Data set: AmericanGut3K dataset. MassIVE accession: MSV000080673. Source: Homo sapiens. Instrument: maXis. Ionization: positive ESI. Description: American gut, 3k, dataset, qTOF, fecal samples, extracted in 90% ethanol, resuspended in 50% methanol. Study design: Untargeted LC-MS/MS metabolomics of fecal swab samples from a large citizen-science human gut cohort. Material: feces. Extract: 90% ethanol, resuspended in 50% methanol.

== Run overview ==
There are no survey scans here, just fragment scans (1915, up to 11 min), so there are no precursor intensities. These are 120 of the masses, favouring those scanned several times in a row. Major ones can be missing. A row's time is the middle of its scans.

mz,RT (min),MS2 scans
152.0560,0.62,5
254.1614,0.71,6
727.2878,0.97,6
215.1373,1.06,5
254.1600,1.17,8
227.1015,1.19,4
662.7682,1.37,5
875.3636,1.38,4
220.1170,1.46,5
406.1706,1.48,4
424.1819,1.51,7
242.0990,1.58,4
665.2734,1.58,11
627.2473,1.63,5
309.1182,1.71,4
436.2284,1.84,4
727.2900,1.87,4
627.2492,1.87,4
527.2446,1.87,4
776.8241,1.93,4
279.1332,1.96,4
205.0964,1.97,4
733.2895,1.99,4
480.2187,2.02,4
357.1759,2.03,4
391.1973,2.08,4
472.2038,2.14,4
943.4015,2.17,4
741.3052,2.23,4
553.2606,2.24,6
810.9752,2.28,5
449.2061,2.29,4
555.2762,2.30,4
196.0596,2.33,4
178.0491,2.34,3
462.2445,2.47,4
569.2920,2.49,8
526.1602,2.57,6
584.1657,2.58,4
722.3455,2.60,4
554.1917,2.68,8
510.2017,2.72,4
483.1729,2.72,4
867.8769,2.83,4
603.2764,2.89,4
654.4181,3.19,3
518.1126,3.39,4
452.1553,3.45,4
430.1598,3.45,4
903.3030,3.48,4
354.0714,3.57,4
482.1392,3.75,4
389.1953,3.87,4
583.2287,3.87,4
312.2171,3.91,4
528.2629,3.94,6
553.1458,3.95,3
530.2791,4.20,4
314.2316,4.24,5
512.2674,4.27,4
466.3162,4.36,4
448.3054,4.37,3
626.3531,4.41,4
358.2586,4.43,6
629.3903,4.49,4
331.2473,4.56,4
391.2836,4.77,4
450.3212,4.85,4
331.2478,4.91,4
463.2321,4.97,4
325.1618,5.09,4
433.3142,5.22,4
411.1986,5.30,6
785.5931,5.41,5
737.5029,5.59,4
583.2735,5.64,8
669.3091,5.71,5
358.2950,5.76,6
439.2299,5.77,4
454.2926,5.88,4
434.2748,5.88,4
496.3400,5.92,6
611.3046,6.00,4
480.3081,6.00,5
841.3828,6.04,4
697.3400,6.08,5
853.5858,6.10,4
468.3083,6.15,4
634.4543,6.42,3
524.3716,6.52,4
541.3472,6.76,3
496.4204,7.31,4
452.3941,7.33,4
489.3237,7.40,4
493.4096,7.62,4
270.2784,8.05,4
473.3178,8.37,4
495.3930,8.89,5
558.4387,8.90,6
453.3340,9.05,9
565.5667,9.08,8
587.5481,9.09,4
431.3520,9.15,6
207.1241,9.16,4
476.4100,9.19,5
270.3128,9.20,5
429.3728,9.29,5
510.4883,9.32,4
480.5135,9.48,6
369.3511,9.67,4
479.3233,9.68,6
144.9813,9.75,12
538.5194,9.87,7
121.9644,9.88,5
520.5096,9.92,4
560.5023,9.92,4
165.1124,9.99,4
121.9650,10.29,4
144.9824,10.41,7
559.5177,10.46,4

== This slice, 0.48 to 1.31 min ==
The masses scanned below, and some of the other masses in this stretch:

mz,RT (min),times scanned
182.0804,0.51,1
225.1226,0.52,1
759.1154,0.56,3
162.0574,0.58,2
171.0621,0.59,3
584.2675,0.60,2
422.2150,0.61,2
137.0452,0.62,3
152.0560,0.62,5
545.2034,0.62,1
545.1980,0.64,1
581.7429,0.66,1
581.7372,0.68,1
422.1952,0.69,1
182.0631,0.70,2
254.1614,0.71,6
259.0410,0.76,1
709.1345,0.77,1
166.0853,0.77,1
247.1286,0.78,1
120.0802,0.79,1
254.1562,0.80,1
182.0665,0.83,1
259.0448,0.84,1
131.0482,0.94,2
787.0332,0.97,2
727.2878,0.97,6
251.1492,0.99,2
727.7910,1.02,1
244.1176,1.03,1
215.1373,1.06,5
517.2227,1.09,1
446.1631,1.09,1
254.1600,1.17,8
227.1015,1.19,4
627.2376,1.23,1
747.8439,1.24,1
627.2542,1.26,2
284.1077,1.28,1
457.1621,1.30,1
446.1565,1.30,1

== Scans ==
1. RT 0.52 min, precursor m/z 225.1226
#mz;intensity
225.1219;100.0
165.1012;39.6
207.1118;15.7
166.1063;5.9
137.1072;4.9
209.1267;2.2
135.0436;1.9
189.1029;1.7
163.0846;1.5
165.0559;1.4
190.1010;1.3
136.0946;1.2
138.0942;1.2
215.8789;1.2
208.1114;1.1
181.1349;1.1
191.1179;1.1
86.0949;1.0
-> Ion formula C11H17N2O3+; adduct and structure open.
Annotated peaks: m/z 135.0436 C8H7O2+ (C3H10N2O lost) | m/z 137.1072 C8H13N2+ (C3H4O3 lost) | m/z 165.1012 C9H13N2O+ (C2H4O2 lost) | m/z 207.1118 C11H15N2O2+ (H2O lost) | m/z 225.1219 C11H17N2O3+ precursor

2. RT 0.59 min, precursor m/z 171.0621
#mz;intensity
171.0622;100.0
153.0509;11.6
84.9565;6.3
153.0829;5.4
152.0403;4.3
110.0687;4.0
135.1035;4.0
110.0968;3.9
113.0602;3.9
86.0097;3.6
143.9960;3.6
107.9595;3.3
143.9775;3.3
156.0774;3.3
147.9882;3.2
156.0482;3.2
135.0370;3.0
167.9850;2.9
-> Neutral losses: H2O to 153.0509. No confident formula. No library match.

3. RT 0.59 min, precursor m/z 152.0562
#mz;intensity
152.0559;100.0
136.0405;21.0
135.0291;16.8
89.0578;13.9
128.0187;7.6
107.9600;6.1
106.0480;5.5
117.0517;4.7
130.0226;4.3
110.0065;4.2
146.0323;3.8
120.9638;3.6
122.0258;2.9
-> Tentative composition C5H6N5O+. This scan alone may not settle the call.

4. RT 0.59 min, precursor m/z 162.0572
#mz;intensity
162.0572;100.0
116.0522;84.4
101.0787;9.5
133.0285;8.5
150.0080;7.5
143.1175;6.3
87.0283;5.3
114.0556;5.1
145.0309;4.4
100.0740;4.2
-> Candidate ion formulas, none certain: C6H12NO2S+ 0.76. The first would be C6H11NO2S as [M+H]+. Under C6H12NO2S+: assigned ions: 145.0309 C6H9O2S+, 116.0522 C5H10NS+, 100.0740 C5H10NO+. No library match.

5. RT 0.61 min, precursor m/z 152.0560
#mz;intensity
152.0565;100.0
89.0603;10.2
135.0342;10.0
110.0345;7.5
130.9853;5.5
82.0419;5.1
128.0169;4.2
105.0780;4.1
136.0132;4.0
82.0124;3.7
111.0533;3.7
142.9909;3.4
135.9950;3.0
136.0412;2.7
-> Ion formula C5H6N5O+; adduct and structure open. This scan alone may not settle the call.

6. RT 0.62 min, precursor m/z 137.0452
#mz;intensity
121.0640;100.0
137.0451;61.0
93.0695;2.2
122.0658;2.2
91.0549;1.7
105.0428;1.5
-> Tentative composition C5H5N4O+. This scan alone may not settle the call. Much of the strong signal is not assigned to this ion.

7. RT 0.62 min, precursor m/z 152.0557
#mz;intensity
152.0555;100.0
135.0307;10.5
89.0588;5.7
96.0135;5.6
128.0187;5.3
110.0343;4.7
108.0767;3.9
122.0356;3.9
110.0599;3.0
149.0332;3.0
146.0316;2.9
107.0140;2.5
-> Tentative composition C5H6N5O+. This scan alone may not settle the call.

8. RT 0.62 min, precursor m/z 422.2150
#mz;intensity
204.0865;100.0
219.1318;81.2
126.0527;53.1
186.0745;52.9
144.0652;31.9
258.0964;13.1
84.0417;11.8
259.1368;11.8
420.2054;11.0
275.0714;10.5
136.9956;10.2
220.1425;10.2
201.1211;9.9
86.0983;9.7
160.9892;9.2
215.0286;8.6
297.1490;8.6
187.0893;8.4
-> Tentative composition C17H32N3O9+.
Candidates for C17H31N3O9 [M+H]+, with the chance of each: CC(=O)NC1C(OCC(NC(=O)C(N)CC(C)C)C(=O)O)OC(CO)C(O)C1O (in silico): 0.11 | other: 0.89
Annotated peaks: m/z 126.0527 C6H8NO2+ | m/z 144.0652 C6H10NO3+ | m/z 186.0745 C8H12NO4+ | m/z 201.1211 C9H17N2O3+ | m/z 204.0865 C8H14NO5+ | m/z 215.0286 C7H7N2O6+ | m/z 219.1318 C9H19N2O4+ | m/z 220.1425 C12H18N3O+ | m/z 258.0964 C11H16NO6+ | m/z 275.0714 C9H13N3O7+•

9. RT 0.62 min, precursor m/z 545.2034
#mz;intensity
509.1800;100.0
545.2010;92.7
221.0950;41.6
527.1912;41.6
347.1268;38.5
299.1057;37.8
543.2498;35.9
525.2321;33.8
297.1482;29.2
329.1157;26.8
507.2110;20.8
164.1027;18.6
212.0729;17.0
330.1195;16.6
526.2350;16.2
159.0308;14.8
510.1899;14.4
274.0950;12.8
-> Tentative composition C28H33O11+.
Candidates for C28H32O11 [M+H]+, with the chance of each: Physalin d, CC12CC3OC(=O)C1COC14OC5(C2C1=O)C(O)(CCC1C4CC(O)C2(O)CC=CC(=O)C12C)C(=O)OC35C: 0.22 | Physalin E, CC12CC3OC(=O)C1COC14OC5(C2C1=O)C(O)(CCC1C4C(O)CC2(O)CC=CC(=O)C12C)C(=O)OC35C: 0.06 | other: 0.72
Annotated peaks: m/z 221.0950 C16H13O+ | m/z 274.0950 C19H14O2+• | m/z 297.1482 C19H21O3+ | m/z 299.1057 C21H15O2+ | m/z 347.1268 C22H19O4+ | m/z 509.1800 C28H29O9+ (2 H2O lost) | m/z 527.1912 C28H31O10+ (H2O lost) | m/z 545.2010 C28H33O11+ precursor

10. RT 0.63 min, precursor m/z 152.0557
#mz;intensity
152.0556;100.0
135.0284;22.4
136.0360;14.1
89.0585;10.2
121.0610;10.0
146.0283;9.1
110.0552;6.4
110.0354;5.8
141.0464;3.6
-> Tentative composition C5H6N5O+.

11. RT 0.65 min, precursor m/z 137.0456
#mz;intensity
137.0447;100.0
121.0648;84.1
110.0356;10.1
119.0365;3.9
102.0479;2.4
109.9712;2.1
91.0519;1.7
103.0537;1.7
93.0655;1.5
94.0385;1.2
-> Ion formula C5H5N4O+; adduct and structure open. This scan alone may not settle the call.

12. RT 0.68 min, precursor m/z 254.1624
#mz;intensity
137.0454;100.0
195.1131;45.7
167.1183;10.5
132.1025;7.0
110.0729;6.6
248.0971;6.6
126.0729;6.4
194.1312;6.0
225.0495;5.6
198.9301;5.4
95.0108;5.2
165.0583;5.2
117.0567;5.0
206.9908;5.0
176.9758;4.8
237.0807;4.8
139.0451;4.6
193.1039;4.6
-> Ion C11H20N5O2+, likely [M+H]+ of C11H19N5O2; structure open. Likely class: Carboxylic acids and derivatives. This scan alone may not settle the call.
Candidates for C11H19N5O2 [M+H]+, with the chance of each: Verpacamide A, NC(N)=NCCCC1NC(=O)C2CCCN2C1=O: 0.46 | other: 0.54
Annotated peaks: m/z 137.0454 C5H5N4O+

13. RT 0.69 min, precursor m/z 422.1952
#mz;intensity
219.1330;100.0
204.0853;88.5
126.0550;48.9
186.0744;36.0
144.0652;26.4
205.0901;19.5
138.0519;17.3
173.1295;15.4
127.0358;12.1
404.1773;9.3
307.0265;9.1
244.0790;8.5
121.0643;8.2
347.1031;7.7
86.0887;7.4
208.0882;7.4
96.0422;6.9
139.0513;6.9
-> By mass alone: 144.0652 C6H10NO3+, 126.0550 C6H8NO2+. No confident formula. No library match.

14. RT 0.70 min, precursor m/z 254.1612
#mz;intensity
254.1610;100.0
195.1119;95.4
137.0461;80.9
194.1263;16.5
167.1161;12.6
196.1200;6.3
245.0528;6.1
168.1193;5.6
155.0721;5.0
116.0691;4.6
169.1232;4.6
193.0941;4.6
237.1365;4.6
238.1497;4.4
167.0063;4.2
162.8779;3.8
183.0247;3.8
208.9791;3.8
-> Ion C11H20N5O2+, likely [M+H]+ of C11H19N5O2; structure open. Likely class: Carboxylic acids and derivatives.
Candidates for C11H19N5O2 [M+H]+, with the chance of each: Verpacamide A, NC(N)=NCCCC1NC(=O)C2CCCN2C1=O: 0.51 | other: 0.49
Annotated peaks: m/z 116.0691 C5H10NO2+ | m/z 137.0461 C7H7NO2+• | m/z 167.1161 C9H15N2O+ (C2H5N3O lost) | m/z 194.1263 C10H16N3O+ (CH4N2O lost) | m/z 195.1119 C10H15N2O2+ (CH5N3 lost) | m/z 254.1610 C11H20N5O2+ precursor

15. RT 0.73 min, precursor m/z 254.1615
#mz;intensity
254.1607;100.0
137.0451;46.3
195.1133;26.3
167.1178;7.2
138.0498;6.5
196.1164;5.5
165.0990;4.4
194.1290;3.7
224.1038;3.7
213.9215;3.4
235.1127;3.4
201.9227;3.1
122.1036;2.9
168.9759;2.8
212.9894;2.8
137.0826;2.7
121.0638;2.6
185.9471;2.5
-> Ion C11H20N5O2+, likely [M+H]+ of C11H19N5O2; structure open. Likely class: Carboxylic acids and derivatives. This scan alone may not settle the call.
Candidates for C11H19N5O2 [M+H]+, with the chance of each: Verpacamide A, NC(N)=NCCCC1NC(=O)C2CCCN2C1=O: 0.46 | other: 0.54
Annotated peaks: m/z 121.0638 C8H9O+ | m/z 137.0451 C5H5N4O+ | m/z 167.1178 C9H15N2O+ (C2H5N3O lost) | m/z 254.1607 C11H20N5O2+ precursor

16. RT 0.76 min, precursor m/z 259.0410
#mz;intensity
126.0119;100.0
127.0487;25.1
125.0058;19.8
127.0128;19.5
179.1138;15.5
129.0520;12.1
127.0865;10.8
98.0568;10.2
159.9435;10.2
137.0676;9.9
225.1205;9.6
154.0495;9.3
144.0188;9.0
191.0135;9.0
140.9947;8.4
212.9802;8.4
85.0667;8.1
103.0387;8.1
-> By mass alone: 103.0387 C4H7O3+. No confident formula. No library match.

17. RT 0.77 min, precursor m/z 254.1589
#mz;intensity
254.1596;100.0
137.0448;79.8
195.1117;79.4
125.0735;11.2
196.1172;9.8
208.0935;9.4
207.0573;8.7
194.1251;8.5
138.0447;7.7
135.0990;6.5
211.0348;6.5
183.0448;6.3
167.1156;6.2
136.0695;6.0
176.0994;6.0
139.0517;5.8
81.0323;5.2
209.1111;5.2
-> Ion C11H20N5O2+, likely [M+H]+ of C11H19N5O2; structure open. Likely class: Carboxylic acids and derivatives.
Candidates for C11H19N5O2 [M+H]+, with the chance of each: Verpacamide A, NC(N)=NCCCC1NC(=O)C2CCCN2C1=O: 0.51 | other: 0.49
Annotated peaks: m/z 81.0323 C5H5O+ | m/z 137.0448 C5H5N4O+ | m/z 195.1117 C10H15N2O2+ (CH5N3 lost) | m/z 208.0935 C9H12N4O2+• | m/z 254.1596 C11H20N5O2+ precursor

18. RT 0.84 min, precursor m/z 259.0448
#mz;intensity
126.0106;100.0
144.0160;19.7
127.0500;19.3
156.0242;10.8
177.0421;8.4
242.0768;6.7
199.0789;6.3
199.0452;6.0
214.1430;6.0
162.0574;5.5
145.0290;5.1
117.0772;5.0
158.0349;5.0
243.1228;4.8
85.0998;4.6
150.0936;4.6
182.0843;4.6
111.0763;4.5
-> Candidate ion formulas, none certain: C8H11ClF3N2O2+ 0.15. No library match.

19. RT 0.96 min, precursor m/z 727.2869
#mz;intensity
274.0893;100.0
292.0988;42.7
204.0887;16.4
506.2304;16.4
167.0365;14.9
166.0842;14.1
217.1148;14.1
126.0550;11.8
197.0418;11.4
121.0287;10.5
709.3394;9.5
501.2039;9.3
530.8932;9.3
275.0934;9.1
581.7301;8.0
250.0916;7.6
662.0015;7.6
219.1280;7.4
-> By mass alone: 126.0550 C6H8NO2+. No confident formula. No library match.

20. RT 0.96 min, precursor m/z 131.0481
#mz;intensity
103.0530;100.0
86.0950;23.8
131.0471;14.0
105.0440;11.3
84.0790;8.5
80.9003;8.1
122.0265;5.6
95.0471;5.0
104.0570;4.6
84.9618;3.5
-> Neutral losses: CO to 103.0530. By mass alone: 103.0530 C8H7+, 84.0790 C5H10N+. No confident formula. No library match.

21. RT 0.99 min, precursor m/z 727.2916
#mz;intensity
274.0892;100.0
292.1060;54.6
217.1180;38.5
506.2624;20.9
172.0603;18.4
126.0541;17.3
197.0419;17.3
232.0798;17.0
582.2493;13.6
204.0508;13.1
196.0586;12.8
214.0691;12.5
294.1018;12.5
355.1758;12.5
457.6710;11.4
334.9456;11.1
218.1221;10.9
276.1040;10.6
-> No confident formula. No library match.

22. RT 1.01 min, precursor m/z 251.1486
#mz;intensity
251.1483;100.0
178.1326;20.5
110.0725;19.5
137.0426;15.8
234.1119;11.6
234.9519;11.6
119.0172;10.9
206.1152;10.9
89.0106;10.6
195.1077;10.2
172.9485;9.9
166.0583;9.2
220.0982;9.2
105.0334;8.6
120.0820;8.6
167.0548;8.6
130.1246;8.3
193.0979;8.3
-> Tentative composition C12H19N4O2+. This scan alone may not settle the call.

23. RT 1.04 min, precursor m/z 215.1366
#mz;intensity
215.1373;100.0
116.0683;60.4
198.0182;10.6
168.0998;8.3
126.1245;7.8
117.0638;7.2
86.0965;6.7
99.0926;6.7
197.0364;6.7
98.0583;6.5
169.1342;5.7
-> By mass alone: 117.0638 C4H9N2O2+, 86.0965 C5H12N+. No confident formula. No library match.

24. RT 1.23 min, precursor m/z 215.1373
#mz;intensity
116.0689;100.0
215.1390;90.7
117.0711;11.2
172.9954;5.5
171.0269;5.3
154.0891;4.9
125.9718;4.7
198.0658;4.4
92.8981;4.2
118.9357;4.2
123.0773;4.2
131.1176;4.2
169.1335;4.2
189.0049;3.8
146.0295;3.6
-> Tentative composition C10H19N2O3+. This scan alone may not settle the call.
Annotated peaks: m/z 116.0689 C5H10NO2+ (C5H9NO lost) | m/z 131.1176 C6H15N2O+ (C4H4O2 lost) | m/z 169.1335 C9H17N2O+ (CH2O2 lost) | m/z 215.1390 C10H19N2O3+ precursor

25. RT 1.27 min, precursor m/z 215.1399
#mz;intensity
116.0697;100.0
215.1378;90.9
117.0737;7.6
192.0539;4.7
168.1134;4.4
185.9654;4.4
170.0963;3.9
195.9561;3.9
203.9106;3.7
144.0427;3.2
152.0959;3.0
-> Ion C10H19N2O3+, likely [M+H]+ of C10H18N2O3; structure open. This scan alone may not settle the call.
Annotated peaks: m/z 116.0697 C5H10NO2+ (C5H9NO lost) | m/z 215.1378 C10H19N2O3+ precursor

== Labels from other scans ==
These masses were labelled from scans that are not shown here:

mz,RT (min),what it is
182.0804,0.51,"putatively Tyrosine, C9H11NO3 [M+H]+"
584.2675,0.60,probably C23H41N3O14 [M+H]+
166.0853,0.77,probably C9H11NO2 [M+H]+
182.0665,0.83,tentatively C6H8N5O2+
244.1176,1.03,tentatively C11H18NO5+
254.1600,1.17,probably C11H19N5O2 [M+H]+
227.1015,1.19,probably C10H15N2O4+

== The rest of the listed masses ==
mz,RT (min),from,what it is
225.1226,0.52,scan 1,C11H17N2O3+
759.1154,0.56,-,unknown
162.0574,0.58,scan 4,unknown
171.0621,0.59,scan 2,unknown
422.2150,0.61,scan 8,tentatively C17H32N3O9+
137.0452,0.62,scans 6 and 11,tentatively C5H5N4O+ (the spectrum may be mixed)
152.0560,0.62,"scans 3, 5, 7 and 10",tentatively C5H6N5O+
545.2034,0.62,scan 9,tentatively C28H33O11+
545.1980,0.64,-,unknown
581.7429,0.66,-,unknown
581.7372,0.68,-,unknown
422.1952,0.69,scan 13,unknown
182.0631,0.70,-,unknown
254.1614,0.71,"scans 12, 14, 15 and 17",probably C11H19N5O2 [M+H]+
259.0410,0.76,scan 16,unknown
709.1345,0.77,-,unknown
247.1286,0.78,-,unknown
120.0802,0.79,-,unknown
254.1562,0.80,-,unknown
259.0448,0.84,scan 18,unknown
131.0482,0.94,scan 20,unknown
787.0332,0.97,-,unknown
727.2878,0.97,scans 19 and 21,unknown
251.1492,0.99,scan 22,tentatively C12H19N4O2+
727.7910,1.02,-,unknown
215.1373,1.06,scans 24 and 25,probably C10H18N2O3 [M+H]+
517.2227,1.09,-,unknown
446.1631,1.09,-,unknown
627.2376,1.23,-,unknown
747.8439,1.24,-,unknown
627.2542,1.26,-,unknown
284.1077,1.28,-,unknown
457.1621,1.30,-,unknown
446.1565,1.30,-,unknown